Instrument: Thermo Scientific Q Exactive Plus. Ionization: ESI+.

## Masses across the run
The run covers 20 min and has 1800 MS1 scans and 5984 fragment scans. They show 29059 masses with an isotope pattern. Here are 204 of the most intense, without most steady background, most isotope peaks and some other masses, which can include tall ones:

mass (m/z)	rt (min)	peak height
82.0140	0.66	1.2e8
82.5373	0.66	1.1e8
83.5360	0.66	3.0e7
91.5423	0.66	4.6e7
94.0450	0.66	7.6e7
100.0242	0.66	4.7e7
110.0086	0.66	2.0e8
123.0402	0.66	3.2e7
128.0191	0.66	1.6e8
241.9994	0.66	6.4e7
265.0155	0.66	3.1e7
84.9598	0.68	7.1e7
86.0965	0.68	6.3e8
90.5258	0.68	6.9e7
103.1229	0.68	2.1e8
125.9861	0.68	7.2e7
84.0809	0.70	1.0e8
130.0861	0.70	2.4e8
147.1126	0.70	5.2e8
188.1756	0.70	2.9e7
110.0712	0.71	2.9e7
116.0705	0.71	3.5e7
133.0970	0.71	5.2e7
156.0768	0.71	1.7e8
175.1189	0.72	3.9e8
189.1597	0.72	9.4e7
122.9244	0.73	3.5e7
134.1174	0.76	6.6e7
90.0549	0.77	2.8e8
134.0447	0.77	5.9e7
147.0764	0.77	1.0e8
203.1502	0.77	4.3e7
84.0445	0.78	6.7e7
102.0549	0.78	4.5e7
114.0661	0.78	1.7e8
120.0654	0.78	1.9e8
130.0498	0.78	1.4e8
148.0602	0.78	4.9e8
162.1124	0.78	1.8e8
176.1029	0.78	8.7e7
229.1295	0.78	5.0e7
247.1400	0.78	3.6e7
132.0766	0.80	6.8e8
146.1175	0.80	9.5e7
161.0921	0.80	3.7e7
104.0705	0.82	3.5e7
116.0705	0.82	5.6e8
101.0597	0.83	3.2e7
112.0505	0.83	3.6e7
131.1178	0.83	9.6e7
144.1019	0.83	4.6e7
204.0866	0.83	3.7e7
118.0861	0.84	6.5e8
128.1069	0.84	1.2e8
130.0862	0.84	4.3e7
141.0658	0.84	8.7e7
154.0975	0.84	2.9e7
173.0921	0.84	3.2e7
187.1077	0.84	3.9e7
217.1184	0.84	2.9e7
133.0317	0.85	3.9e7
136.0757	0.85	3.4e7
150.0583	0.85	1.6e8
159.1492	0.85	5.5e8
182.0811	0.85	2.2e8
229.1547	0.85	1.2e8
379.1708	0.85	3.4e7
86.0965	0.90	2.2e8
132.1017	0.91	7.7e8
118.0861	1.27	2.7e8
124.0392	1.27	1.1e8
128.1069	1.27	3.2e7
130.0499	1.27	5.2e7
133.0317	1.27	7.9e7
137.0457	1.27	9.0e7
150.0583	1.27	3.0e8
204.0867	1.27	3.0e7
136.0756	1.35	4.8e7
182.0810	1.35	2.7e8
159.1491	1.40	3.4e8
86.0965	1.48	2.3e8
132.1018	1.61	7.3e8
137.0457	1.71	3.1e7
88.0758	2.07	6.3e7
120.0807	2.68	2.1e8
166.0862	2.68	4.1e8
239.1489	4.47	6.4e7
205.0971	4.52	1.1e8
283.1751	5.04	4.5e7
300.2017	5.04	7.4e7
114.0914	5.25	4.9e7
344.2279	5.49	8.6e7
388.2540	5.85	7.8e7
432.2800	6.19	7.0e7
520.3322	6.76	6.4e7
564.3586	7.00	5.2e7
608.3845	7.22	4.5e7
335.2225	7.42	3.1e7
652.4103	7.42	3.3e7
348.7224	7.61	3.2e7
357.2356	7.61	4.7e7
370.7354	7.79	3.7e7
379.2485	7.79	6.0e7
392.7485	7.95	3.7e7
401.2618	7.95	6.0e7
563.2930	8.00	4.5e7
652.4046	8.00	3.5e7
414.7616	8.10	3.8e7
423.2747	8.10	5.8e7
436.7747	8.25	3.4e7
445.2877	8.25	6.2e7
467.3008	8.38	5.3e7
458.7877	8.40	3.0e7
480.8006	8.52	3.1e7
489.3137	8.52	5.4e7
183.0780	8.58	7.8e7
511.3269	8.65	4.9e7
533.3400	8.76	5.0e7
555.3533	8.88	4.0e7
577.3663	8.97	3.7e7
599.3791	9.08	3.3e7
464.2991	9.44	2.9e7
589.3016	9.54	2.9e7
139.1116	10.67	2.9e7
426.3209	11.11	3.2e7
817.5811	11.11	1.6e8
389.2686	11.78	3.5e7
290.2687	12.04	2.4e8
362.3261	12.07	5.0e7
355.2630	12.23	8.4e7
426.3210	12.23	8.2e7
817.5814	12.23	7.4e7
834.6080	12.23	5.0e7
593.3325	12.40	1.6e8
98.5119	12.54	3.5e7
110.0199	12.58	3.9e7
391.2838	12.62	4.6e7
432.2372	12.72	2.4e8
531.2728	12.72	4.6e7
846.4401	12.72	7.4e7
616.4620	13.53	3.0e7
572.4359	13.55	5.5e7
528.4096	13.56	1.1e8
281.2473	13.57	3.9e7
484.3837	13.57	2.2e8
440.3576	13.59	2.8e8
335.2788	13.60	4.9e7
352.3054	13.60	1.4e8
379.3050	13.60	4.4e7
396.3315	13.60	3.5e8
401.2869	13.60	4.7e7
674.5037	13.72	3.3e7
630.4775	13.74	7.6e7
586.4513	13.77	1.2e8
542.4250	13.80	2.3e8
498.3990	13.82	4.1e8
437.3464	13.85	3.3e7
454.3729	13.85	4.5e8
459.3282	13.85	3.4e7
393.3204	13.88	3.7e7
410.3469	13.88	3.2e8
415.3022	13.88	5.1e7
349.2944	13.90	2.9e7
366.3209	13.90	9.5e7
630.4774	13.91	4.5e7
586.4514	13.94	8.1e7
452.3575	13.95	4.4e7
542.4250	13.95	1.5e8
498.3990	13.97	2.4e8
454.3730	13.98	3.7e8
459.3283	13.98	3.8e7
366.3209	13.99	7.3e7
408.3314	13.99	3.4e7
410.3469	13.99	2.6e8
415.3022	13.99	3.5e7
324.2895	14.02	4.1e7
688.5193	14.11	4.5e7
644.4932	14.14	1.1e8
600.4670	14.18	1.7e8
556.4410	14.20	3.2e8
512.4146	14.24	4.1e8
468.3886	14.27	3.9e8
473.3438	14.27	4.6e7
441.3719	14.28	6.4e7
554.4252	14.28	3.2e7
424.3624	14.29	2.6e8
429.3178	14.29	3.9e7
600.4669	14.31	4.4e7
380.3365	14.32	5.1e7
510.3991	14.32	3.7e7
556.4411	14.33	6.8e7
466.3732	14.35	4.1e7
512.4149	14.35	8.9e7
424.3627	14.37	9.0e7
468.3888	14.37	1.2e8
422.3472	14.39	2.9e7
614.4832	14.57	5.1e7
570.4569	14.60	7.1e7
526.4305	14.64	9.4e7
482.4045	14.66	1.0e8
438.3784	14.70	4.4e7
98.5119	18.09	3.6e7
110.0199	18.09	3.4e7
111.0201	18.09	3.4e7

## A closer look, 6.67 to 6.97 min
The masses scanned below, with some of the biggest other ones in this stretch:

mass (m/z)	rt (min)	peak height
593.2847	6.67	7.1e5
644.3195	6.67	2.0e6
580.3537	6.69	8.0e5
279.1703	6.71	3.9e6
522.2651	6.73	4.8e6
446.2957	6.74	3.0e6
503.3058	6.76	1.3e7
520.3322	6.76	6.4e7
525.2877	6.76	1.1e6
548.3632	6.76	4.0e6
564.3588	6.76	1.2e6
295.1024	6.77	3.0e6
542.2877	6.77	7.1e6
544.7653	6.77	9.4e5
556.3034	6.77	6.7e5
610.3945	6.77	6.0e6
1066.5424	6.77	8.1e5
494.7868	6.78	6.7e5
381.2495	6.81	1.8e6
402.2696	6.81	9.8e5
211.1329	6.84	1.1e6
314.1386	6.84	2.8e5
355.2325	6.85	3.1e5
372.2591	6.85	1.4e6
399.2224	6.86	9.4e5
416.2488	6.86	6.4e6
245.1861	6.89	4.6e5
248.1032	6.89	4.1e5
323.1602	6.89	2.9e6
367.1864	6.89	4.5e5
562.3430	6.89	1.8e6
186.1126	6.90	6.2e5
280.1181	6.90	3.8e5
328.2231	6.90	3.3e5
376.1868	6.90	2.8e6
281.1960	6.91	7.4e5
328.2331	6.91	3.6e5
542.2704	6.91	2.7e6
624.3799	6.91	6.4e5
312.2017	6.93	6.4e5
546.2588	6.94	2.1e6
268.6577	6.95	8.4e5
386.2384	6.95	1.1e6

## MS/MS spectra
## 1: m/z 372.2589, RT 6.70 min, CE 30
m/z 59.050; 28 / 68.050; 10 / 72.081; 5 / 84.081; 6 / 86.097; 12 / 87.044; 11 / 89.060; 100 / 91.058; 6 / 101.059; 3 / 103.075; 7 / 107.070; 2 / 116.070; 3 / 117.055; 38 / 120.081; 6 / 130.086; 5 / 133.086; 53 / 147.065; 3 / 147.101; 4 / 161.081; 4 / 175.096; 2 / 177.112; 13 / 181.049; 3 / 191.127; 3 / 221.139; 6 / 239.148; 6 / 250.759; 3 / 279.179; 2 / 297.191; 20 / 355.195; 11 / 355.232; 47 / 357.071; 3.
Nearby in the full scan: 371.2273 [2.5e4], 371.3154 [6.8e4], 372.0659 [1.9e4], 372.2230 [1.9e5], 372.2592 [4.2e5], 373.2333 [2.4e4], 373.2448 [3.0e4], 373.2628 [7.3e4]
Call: Likely formula C16H34O8 ([M+NH4]+, ion C16H38NO8+). (p = 0.94).
Assigned peaks: m/z 355.232 C16H35O8+ (loss of NH3); m/z 297.191 C13H29O7+ (loss of C3H9NO); m/z 239.148 C10H23O6+; m/z 177.112 C8H17O4+; m/z 117.055 C5H9O3+; m/z 103.075 C5H11O2+; m/z 89.060 C4H9O2+; m/z 87.044 C4H7O2+; m/z 59.050 C3H7O+
Structure candidates for C16H34O8 [M+NH4]+, most likely first: 0.08 COCCOCCOCCOCCOCCOCCOCCOC; 0.06 CC(O)COC(C)COCCOCCOCCOCCOCCO (in silico); 0.04 OCCCOCCOCCOCCOCCOCCOCCCO; 0.82 none of these

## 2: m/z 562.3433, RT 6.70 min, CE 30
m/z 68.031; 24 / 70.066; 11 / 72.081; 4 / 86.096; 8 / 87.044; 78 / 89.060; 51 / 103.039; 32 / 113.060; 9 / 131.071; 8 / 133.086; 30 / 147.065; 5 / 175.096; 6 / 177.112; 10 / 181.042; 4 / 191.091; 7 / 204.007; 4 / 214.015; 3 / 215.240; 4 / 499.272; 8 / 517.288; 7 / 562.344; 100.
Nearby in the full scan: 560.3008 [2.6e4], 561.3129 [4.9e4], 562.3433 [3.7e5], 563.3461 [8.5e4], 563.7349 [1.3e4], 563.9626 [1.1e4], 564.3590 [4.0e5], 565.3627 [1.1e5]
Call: Likely formula C24H48O13 ([M+NH4]+, ion C24H52NO13+). (p = 0.94). Likely class: Carboxylic acids and derivatives.
Assigned peaks: m/z 562.344 C24H52NO13+ (precursor); m/z 191.091 C8H15O5+; m/z 177.112 C8H17O4+; m/z 175.096 C8H15O4+; m/z 147.065 C6H11O4+; m/z 131.071 C6H11O3+; m/z 113.060 C6H9O2+; m/z 103.039 C4H7O3+; m/z 89.060 C4H9O2+; m/z 87.044 C4H7O2+
Structure candidates for C24H48O13 [M+NH4]+, most likely first: 0.19 CCOC(=O)COCCOCCOCCOCCOCCOCCOCCOCCOCCOCCO (in silico); 0.03 COC(=O)CCOCCOCCOCCOCCOCCOCCOCCOCCOCCOCCO; 0.78 none of these

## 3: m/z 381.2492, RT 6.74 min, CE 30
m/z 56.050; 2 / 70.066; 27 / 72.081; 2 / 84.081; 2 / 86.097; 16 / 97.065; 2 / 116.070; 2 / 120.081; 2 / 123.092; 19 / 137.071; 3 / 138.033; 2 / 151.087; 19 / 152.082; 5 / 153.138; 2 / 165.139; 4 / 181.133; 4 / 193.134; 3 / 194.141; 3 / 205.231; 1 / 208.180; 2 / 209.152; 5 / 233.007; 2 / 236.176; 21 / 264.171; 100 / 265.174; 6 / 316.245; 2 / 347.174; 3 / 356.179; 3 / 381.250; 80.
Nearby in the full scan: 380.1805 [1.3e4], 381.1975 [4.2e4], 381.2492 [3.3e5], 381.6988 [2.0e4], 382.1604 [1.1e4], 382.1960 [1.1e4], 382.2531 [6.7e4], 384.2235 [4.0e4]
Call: Candidate ion formulas, none certain: C19H33N4O4+ 0.62. If right, neutral C19H32N4O4, [M+H]+. Under C19H33N4O4+: fragment formulas: 264.171 C14H22N3O2+, 236.176 C13H22N3O+, 181.133 C10H17N2O+, 152.082 C7H10N3O+, 151.087 C8H11N2O+, 123.092 C7H11N2+, 86.097 C5H12N+, 70.066 C4H8N+.

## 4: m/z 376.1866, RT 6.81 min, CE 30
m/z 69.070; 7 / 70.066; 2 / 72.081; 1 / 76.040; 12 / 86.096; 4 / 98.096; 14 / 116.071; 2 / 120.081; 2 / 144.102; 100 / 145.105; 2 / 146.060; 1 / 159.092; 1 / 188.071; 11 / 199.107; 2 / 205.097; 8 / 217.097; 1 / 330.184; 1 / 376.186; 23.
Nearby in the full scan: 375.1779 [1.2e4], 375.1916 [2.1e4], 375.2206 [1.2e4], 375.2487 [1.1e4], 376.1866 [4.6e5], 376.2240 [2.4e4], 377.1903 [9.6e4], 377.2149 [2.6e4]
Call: Likely formula C19H25N3O5 ([M+H]+, ion C19H26N3O5+). (p = 1.00). Likely class: Carboxylic acids and derivatives.
Assigned peaks: m/z 376.186 C19H26N3O5+ (precursor); m/z 205.097 C11H13N2O2+; m/z 188.071 C11H10NO2+; m/z 144.102 C7H14NO2+; m/z 98.096 C6H12N+; m/z 86.096 C5H12N+; m/z 76.040 C2H6NO2+; m/z 69.070 C5H9+
Structure candidates for C19H25N3O5 [M+H]+, most likely first: 0.12 CCC(C)C(NCC(=O)O)C(=O)NC(Cc1c[nH]c2ccccc12)C(=O)O (in silico); 0.88 none of these

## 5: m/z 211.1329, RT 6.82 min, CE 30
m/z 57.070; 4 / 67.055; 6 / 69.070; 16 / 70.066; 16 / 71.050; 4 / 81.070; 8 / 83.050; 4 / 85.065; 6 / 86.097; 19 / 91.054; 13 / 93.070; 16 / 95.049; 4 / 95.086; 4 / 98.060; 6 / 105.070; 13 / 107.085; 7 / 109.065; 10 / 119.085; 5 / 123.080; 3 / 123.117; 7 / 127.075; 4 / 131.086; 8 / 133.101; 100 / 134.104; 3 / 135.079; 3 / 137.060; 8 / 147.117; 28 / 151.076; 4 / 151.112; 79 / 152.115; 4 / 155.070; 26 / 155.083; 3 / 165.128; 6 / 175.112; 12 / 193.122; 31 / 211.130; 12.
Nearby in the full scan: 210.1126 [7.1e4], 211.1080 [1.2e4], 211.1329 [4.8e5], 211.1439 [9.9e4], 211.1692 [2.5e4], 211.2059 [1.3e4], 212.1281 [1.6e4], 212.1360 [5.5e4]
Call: Jasmonic acid, C12H18O3, [M+H]+, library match (level 2). SMILES C(C)C=CCC1C(=O)CCC1CC(=O)O Regioisomers cannot be ruled out by MS2.
Assigned peaks: m/z 193.122 C12H17O2+ (loss of H2O); m/z 175.112 C12H15O+ (loss of 2 H2O); m/z 165.128 C11H17O+ (loss of CH2O2); m/z 155.070 C8H11O3+ (*CC1C(=O)CCC1CC(=O)O); m/z 151.112 C10H15O+ (*C1CCC(=O)C1CC=CCC); m/z 151.076 C9H11O2+ (loss of C3H8O); m/z 147.117 C11H15+ (loss of CH2O2 + H2O); m/z 137.060 C8H9O2+ (loss of C4H10O); m/z 131.086 C10H11+; m/z 127.075 C7H11O2+ (loss of C5H8O); m/z 123.117 C9H15+ (loss of C3H4O3); m/z 123.080 C8H11O+ (loss of C4H8O2); m/z 119.085 C9H11+ (loss of C3H8O3); m/z 109.065 C7H9O+; m/z 107.085 C8H11+; m/z 105.070 C8H9+; m/z 95.086 C7H11+; m/z 95.049 C6H7O+; m/z 93.070 C7H9+; m/z 91.054 C7H7+; m/z 85.065 C5H9O+; m/z 83.050 C5H7O+; m/z 81.070 C6H9+; m/z 71.050 C4H7O+; m/z 69.070 C5H9+ (*CC=CCC); m/z 67.055 C5H7+; m/z 57.070 C4H9+ (*C=CCC)

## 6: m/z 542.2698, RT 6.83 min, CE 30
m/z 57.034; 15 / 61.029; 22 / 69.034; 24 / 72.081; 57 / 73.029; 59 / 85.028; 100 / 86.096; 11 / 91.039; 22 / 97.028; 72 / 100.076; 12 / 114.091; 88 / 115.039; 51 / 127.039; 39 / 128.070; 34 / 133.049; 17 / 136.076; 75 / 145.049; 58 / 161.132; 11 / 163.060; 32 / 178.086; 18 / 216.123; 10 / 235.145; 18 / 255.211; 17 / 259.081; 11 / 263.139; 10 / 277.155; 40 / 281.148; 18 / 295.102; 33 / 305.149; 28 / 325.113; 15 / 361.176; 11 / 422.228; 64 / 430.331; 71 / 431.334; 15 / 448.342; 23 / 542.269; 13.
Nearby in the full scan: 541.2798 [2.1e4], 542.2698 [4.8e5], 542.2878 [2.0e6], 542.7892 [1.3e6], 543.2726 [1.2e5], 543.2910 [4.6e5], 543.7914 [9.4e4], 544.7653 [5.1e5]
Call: Likely formula C25H39N3O10 ([M+H]+, ion C25H40N3O10+). This scan alone may not settle the call. (p = 0.84) The spectrum may be mixed.
Assigned peaks: m/z 542.269 C25H40N3O10+ (precursor); m/z 422.228 C21H32N3O6+; m/z 361.176 C19H25N2O5+; m/z 325.113 C12H21O10+; m/z 305.149 C16H21N2O4+; m/z 295.102 C11H19O9+; m/z 281.148 C14H21N2O4+; m/z 277.155 C15H21N2O3+; m/z 263.139 C14H19N2O3+; m/z 259.081 C11H15O7+; m/z 255.211 C19H27+; m/z 235.145 C13H19N2O2+; m/z 216.123 C10H18NO4+; m/z 178.086 C10H12NO2+; m/z 163.060 C6H11O5+; m/z 161.132 C12H17+; m/z 145.049 C6H9O4+; m/z 136.076 C8H10NO+; m/z 133.049 C5H9O4+; m/z 128.070 C6H10NO2+; m/z 127.039 C6H7O3+; m/z 115.039 C5H7O3+; m/z 114.091 C6H12NO+; m/z 100.076 C5H10NO+; m/z 97.028 C5H5O2+; m/z 91.039 C3H7O3+; m/z 86.096 C5H12N+; m/z 85.028 C4H5O2+; m/z 73.029 C3H5O2+; m/z 72.081 C4H10N+; m/z 69.034 C4H5O+; m/z 61.029 C2H5O2+; m/z 57.034 C3H5O+
Structure candidates for C25H39N3O10 [M+H]+, most likely first: 0.12 CC(C)C(NC(=O)C(Cc1ccc(O)cc1)NC(=O)C(NC1OC(CO)C(O)C(O)C1O)C(C)C)C(=O)O (in silico); 0.88 none of these

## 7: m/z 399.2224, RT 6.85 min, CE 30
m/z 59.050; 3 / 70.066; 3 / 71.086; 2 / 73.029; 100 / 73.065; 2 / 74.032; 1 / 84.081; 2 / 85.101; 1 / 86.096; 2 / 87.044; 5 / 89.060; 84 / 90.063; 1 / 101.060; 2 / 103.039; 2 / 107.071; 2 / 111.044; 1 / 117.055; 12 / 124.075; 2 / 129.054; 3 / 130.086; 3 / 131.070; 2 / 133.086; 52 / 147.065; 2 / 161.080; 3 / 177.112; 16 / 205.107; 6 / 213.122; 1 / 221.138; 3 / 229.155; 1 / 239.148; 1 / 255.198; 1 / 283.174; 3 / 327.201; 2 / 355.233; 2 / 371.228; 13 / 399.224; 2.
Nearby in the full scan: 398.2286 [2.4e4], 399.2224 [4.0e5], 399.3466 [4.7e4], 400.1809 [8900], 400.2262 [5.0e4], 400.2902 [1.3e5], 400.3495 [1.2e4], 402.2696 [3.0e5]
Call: Likely formula C17H34O10 ([M+H]+, ion C17H35O10+). (p = 0.91).
Assigned peaks: m/z 399.224 C17H35O10+ (precursor); m/z 371.228 C16H35O9+ (loss of CO); m/z 205.107 C9H17O5+; m/z 177.112 C8H17O4+; m/z 117.055 C5H9O3+; m/z 89.060 C4H9O2+; m/z 87.044 C4H7O2+; m/z 73.029 C3H5O2+
Structure candidates for C17H34O10 [M+H]+, most likely first: 0.17 O=COCCOCCOCCOCCOCCOCCOCCOCCO (in silico); 0.15 O=C(O)CCOCCOCCOCCOCCOCCOCCOCCO; 0.68 none of these

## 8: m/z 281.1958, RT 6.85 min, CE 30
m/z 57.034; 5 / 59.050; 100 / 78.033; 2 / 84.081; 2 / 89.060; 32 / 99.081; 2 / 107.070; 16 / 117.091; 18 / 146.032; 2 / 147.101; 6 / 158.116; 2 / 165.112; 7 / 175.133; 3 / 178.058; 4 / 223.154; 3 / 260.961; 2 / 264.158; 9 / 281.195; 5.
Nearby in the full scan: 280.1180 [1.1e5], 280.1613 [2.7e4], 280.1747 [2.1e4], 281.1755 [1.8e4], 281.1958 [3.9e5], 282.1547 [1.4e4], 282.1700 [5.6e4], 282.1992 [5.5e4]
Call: Likely formula C13H28O6 ([M+H]+, ion C13H29O6+). (p = 0.98).
Assigned peaks: m/z 281.195 C13H29O6+ (precursor); m/z 165.112 C7H17O4+; m/z 147.101 C7H15O3+; m/z 117.091 C6H13O2+; m/z 107.070 C4H11O3+; m/z 89.060 C4H9O2+; m/z 59.050 C3H7O+; m/z 57.034 C3H5O+
Structure candidates for C13H28O6 [M+H]+, most likely first: 0.35 COCC(O)COC(C)COC(C)COC(C)CO; 0.65 none of these

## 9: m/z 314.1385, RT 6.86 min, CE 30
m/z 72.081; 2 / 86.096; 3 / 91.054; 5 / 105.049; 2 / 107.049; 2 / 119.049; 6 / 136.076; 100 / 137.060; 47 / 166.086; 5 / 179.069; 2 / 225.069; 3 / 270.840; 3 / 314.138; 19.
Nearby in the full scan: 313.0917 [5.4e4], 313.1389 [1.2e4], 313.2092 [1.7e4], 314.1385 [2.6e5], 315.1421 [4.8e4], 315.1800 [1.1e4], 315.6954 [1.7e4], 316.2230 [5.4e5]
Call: Composition C18H20NO4+; not identified further. (p = 1.00).
Assigned peaks: m/z 314.138 C18H20NO4+ (precursor); m/z 166.086 C9H12NO2+; m/z 137.060 C8H9O2+; m/z 136.076 C8H10NO+; m/z 119.049 C8H7O+; m/z 91.054 C7H7+

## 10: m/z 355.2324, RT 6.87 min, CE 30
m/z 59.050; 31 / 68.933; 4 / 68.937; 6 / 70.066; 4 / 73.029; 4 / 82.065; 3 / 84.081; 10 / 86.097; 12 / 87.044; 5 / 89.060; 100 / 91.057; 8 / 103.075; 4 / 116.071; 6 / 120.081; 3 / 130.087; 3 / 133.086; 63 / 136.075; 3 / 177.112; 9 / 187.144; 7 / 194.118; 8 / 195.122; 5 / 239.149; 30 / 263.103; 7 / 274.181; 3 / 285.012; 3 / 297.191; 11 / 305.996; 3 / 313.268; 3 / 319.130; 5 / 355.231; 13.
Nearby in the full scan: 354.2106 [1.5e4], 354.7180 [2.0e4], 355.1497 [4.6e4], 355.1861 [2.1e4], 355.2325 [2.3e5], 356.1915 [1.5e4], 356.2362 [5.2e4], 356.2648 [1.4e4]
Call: Comes out with scan 1, and the two masses fit one molecule, C16H34O8, as [M+NH4]+ there and [M+H]+ here. Without that clue: Low-mass fragments fit 116.071 C5H10NO2+, 89.060 C4H9O2+, 87.044 C4H7O2+, 86.097 C5H12N+, 84.081 C5H10N+, 59.050 C3H7O+. Commonly read as 89.060 (polyethylene glycol unit), though other structures fit.

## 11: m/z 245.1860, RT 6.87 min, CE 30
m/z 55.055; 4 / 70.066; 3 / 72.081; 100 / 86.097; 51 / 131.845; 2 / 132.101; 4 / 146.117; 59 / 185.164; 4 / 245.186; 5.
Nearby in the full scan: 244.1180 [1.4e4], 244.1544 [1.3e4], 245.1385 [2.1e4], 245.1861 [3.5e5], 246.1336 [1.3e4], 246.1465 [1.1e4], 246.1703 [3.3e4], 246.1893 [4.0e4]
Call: Likely formula C12H24N2O3 ([M+H]+, ion C12H25N2O3+). (p = 1.00). Likely class: Carboxylic acids and derivatives.
Assigned peaks: m/z 245.186 C12H25N2O3+ (precursor); m/z 185.164 C10H21N2O+ (loss of C2H4O2); m/z 146.117 C7H16NO2+ (loss of C5H9NO); m/z 132.101 C6H14NO2+; m/z 86.097 C5H12N+; m/z 72.081 C4H10N+; m/z 55.055 C4H7+

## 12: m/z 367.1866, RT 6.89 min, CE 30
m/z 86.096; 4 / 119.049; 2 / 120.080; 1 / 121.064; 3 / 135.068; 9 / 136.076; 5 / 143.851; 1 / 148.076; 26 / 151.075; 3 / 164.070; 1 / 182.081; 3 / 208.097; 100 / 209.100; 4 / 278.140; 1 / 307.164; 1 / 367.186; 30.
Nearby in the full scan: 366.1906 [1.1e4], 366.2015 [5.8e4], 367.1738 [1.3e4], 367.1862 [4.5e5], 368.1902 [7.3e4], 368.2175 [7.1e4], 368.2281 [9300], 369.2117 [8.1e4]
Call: Level 3: related to the [M+H]+ ion of a known compound, CC(NC(Cc1ccc(O)cc1)C(=O)O)C(=O)O, with +C6H11NO (+113.0841 Da). Ion C18H27N2O6+, neutral C18H26N2O6. The link is tentative.
Assigned peaks: m/z 367.186 C18H27N2O6+ (precursor); m/z 278.140 C15H20NO4+ (loss of C3H7NO2); m/z 208.097 C11H14NO3+; m/z 151.075 C9H11O2+; m/z 148.076 C9H10NO+; m/z 121.064 C8H9O+; m/z 119.049 C8H7O+

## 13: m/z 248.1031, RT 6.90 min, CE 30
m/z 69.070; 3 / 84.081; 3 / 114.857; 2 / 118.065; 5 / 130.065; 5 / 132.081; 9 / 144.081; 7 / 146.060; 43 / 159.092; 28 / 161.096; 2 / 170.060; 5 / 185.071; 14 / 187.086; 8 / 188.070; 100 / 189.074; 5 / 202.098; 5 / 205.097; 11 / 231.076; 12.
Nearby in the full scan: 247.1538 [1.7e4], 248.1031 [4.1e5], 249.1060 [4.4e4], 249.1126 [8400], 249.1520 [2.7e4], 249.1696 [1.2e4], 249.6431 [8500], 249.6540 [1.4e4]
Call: C12H13N3O3, [M+H]+, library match (level 2). SMILES C(c1c[nH]c2ccccc12)C(NC(N)=O)C(=O)O Isomers are not excluded.
Assigned peaks: m/z 231.076 C12H11N2O3+ (loss of NH3); m/z 205.097 C11H13N2O2+ (loss of HNCO); m/z 202.098 C11H12N3O+ (loss of CH2O2); m/z 188.070 C11H10NO2+ (*C(Cc1c[nH]c2ccccc12)C(=O)O); m/z 187.086 C11H11N2O+ (loss of CH3NO2); m/z 185.071 C11H9N2O+ (loss of CH5NO2); m/z 170.060 C11H8NO+ (loss of CH6N2O2); m/z 159.092 C10H11N2+ tryptophan immonium; m/z 146.060 C9H8NO+; m/z 144.081 C10H10N+; m/z 132.081 C9H10N+ (*Cc1c[nH]c2ccccc12); m/z 130.065 C9H8N+ indolylmethyl (quinolinium); m/z 118.065 C8H8N+ (*c1c[nH]c2ccccc12)

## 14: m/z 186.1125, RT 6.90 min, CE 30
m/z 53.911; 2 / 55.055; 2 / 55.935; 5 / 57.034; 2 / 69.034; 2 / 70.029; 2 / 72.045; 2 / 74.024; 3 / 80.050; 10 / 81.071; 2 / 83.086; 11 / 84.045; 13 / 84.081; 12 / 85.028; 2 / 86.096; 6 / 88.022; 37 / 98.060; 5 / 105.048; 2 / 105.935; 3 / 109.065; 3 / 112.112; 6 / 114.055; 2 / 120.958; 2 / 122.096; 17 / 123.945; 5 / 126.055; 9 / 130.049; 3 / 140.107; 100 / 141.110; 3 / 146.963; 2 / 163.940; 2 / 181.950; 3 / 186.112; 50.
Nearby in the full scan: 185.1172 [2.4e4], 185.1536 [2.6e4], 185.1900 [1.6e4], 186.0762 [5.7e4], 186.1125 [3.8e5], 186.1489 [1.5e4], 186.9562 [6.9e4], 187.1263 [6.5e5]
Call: Composition C9H16NO3+; not identified further. (p = 0.99).
Assigned peaks: m/z 186.112 C9H16NO3+ (precursor); m/z 140.107 C8H14NO+ (loss of CH2O2); m/z 126.055 C6H8NO2+ (loss of C3H8O); m/z 122.096 C8H12N+ (loss of CH2O2 + H2O); m/z 112.112 C7H14N+ (loss of C2H2O3); m/z 98.060 C5H8NO+ (loss of C4H8O2); m/z 86.096 C5H12N+; m/z 84.081 C5H10N+; m/z 84.045 C4H6NO+; m/z 83.086 C6H11+; m/z 80.050 C5H6N+

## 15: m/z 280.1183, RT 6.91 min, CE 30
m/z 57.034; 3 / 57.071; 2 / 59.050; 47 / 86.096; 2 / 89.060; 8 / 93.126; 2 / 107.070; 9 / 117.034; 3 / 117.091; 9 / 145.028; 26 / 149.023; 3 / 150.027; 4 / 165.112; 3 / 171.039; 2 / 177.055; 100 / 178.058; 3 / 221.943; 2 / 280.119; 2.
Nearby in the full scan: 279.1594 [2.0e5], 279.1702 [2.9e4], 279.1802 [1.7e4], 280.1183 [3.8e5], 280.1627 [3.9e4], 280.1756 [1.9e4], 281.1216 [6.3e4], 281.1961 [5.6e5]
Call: Composition C14H18NO5+; not identified further. (p = 0.96).
Assigned peaks: m/z 280.119 C14H18NO5+ (precursor); m/z 177.055 C10H9O3+; m/z 145.028 C9H5O2+; m/z 117.091 C6H13O2+; m/z 107.070 C4H11O3+; m/z 89.060 C4H9O2+; m/z 59.050 C3H7O+

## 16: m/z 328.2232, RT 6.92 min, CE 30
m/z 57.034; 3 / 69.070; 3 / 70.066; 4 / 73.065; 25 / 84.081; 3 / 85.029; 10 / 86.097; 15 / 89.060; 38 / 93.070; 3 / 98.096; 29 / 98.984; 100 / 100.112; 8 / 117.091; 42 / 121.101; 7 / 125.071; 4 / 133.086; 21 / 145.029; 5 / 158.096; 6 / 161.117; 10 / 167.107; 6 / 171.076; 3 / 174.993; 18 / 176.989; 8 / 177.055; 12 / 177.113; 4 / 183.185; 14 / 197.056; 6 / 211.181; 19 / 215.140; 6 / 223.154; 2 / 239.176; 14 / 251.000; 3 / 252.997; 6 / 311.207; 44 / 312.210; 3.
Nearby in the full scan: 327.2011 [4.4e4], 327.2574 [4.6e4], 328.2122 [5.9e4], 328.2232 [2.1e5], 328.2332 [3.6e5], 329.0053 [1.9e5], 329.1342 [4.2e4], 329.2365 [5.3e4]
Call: Best ion formula, uncertain: C16H30N3O4+. The call may need more than this one scan. (p = 0.82) The spectrum may be mixed.
Assigned peaks: m/z 239.176 C13H23N2O2+ (loss of C3H7NO2); m/z 215.140 C10H19N2O3+; m/z 211.181 C12H23N2O+; m/z 183.185 C11H23N2+; m/z 177.055 C10H9O3+; m/z 167.107 C10H15O2+; m/z 161.117 C8H17O3+; m/z 158.096 C11H12N+; m/z 145.029 C9H5O2+; m/z 121.101 C9H13+; m/z 117.091 C6H13O2+; m/z 100.112 C6H14N+; m/z 98.096 C6H12N+; m/z 86.097 C5H12N+; m/z 85.029 C4H5O2+; m/z 73.065 C4H9O+; m/z 70.066 C4H8N+
Structure candidates for C16H29N3O4 [M+H]+, most likely first: 0.04 Val-Ile-Pro, CCC(C)C(NC(=O)C(N)C(C)C)C(=O)N1CCCC1C(=O)O; 0.03 Val-Leu-Pro, CC(C)CC(NC(=O)C(N)C(C)C)C(=O)N1CCCC1C(=O)O; 0.03 Ile-Val-Pro, CCC(C)C(N)C(=O)NC(C(=O)N1CCCC1C(=O)O)C(C)C; 0.03 Leu-Val-Pro, CC(C)CC(N)C(=O)NC(C(=O)N1CCCC1C(=O)O)C(C)C; 0.87 none of these

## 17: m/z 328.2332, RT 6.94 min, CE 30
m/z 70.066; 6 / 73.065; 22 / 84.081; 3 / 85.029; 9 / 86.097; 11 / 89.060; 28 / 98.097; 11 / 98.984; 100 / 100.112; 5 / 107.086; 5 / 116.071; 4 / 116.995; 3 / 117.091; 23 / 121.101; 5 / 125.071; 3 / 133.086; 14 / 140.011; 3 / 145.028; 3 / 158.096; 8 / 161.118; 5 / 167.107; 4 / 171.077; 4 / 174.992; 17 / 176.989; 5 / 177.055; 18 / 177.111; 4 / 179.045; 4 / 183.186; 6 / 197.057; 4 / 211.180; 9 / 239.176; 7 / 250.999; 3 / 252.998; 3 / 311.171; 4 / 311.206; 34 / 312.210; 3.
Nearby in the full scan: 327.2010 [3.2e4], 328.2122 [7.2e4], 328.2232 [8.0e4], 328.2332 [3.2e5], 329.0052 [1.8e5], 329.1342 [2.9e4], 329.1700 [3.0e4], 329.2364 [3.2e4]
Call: Likely formula C14H30O7 ([M+NH4]+, ion C14H34NO7+). (p = 0.81).
Assigned peaks: m/z 311.206 C14H31O7+ (loss of NH3); m/z 177.111 C8H17O4+; m/z 161.118 C8H17O3+; m/z 158.096 C11H12N+; m/z 121.101 C9H13+; m/z 117.091 C6H13O2+; m/z 107.086 C8H11+; m/z 89.060 C4H9O2+; m/z 85.029 C4H5O2+; m/z 73.065 C4H9O+
Structure candidates for C14H30O7 [M+NH4]+, most likely first: 0.53 CCOCCOCCOCCOCCOCCOCCO; 0.47 none of these

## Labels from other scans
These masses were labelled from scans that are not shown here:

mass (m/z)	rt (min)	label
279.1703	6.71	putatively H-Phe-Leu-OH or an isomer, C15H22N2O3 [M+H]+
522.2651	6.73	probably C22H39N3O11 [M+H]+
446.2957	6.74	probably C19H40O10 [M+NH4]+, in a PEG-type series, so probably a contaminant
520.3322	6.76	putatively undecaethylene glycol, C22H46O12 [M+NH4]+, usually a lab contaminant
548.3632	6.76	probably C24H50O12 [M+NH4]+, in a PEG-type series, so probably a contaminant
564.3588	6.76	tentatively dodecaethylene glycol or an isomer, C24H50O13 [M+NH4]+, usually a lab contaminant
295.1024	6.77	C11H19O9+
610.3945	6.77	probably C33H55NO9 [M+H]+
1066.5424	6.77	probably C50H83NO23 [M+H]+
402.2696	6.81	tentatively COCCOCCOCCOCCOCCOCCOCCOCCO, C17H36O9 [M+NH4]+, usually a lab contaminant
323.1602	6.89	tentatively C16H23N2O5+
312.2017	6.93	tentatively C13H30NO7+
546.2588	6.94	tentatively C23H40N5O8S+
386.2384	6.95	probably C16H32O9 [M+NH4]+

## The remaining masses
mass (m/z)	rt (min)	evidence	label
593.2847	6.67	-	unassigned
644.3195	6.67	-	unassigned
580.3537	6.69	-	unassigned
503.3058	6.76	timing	probably [M+H]+ of the molecule that gives 520.3322 (putatively undecaethylene glycol), usually a lab contaminant
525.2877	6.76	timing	probably [M+Na]+ of the molecule that gives 520.3322 (putatively undecaethylene glycol), usually a lab contaminant
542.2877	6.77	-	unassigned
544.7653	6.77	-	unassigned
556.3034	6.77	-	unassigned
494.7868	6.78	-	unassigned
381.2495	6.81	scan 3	unassigned
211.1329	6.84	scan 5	putatively Jasmonic acid, C12H18O3 [M+H]+
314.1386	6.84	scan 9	C18H20NO4+
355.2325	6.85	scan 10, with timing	probably [M+H]+ of the molecule that gives 372.2591 (C16H34O8)
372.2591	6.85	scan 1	probably C16H34O8 [M+NH4]+
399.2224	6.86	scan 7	probably C17H34O10 [M+H]+
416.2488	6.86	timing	probably [M+NH4]+ of the molecule that gives 399.2224 (C17H34O10)
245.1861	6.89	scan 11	probably C12H24N2O3 [M+H]+
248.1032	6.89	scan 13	putatively NC(=O)NC(Cc1c[nH]c2ccccc12)C(=O)O, C12H13N3O3 [M+H]+
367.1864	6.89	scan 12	probably C18H26N2O6 [M+H]+
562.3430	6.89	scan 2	probably C24H48O13 [M+NH4]+
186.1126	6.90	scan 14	C9H16NO3+
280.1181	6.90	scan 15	C14H18NO5+
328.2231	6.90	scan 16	tentatively C16H30N3O4+ (the spectrum may be mixed)
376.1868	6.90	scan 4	probably C19H25N3O5 [M+H]+
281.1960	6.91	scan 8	probably C13H28O6 [M+H]+
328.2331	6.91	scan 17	probably C14H30O7 [M+NH4]+
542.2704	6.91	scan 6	probably C25H39N3O10 [M+H]+ (the spectrum may be mixed)
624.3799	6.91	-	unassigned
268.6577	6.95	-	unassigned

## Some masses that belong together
- At 6.76 min, 3 masses probably come from one molecule, putatively undecaethylene glycol (C22H46O12), usually a lab contaminant: 520.3322 [M+NH4]+, 503.3058 [M+H]+ and 525.2877 [M+Na]+.
- At 6.85 min, 2 masses probably come from one molecule, C16H34O8: 372.2591 [M+NH4]+ and 355.2325 [M+H]+.
- At 6.86 min, 2 masses probably come from one molecule, C17H34O10: 399.2224 [M+H]+ and 416.2488 [M+NH4]+.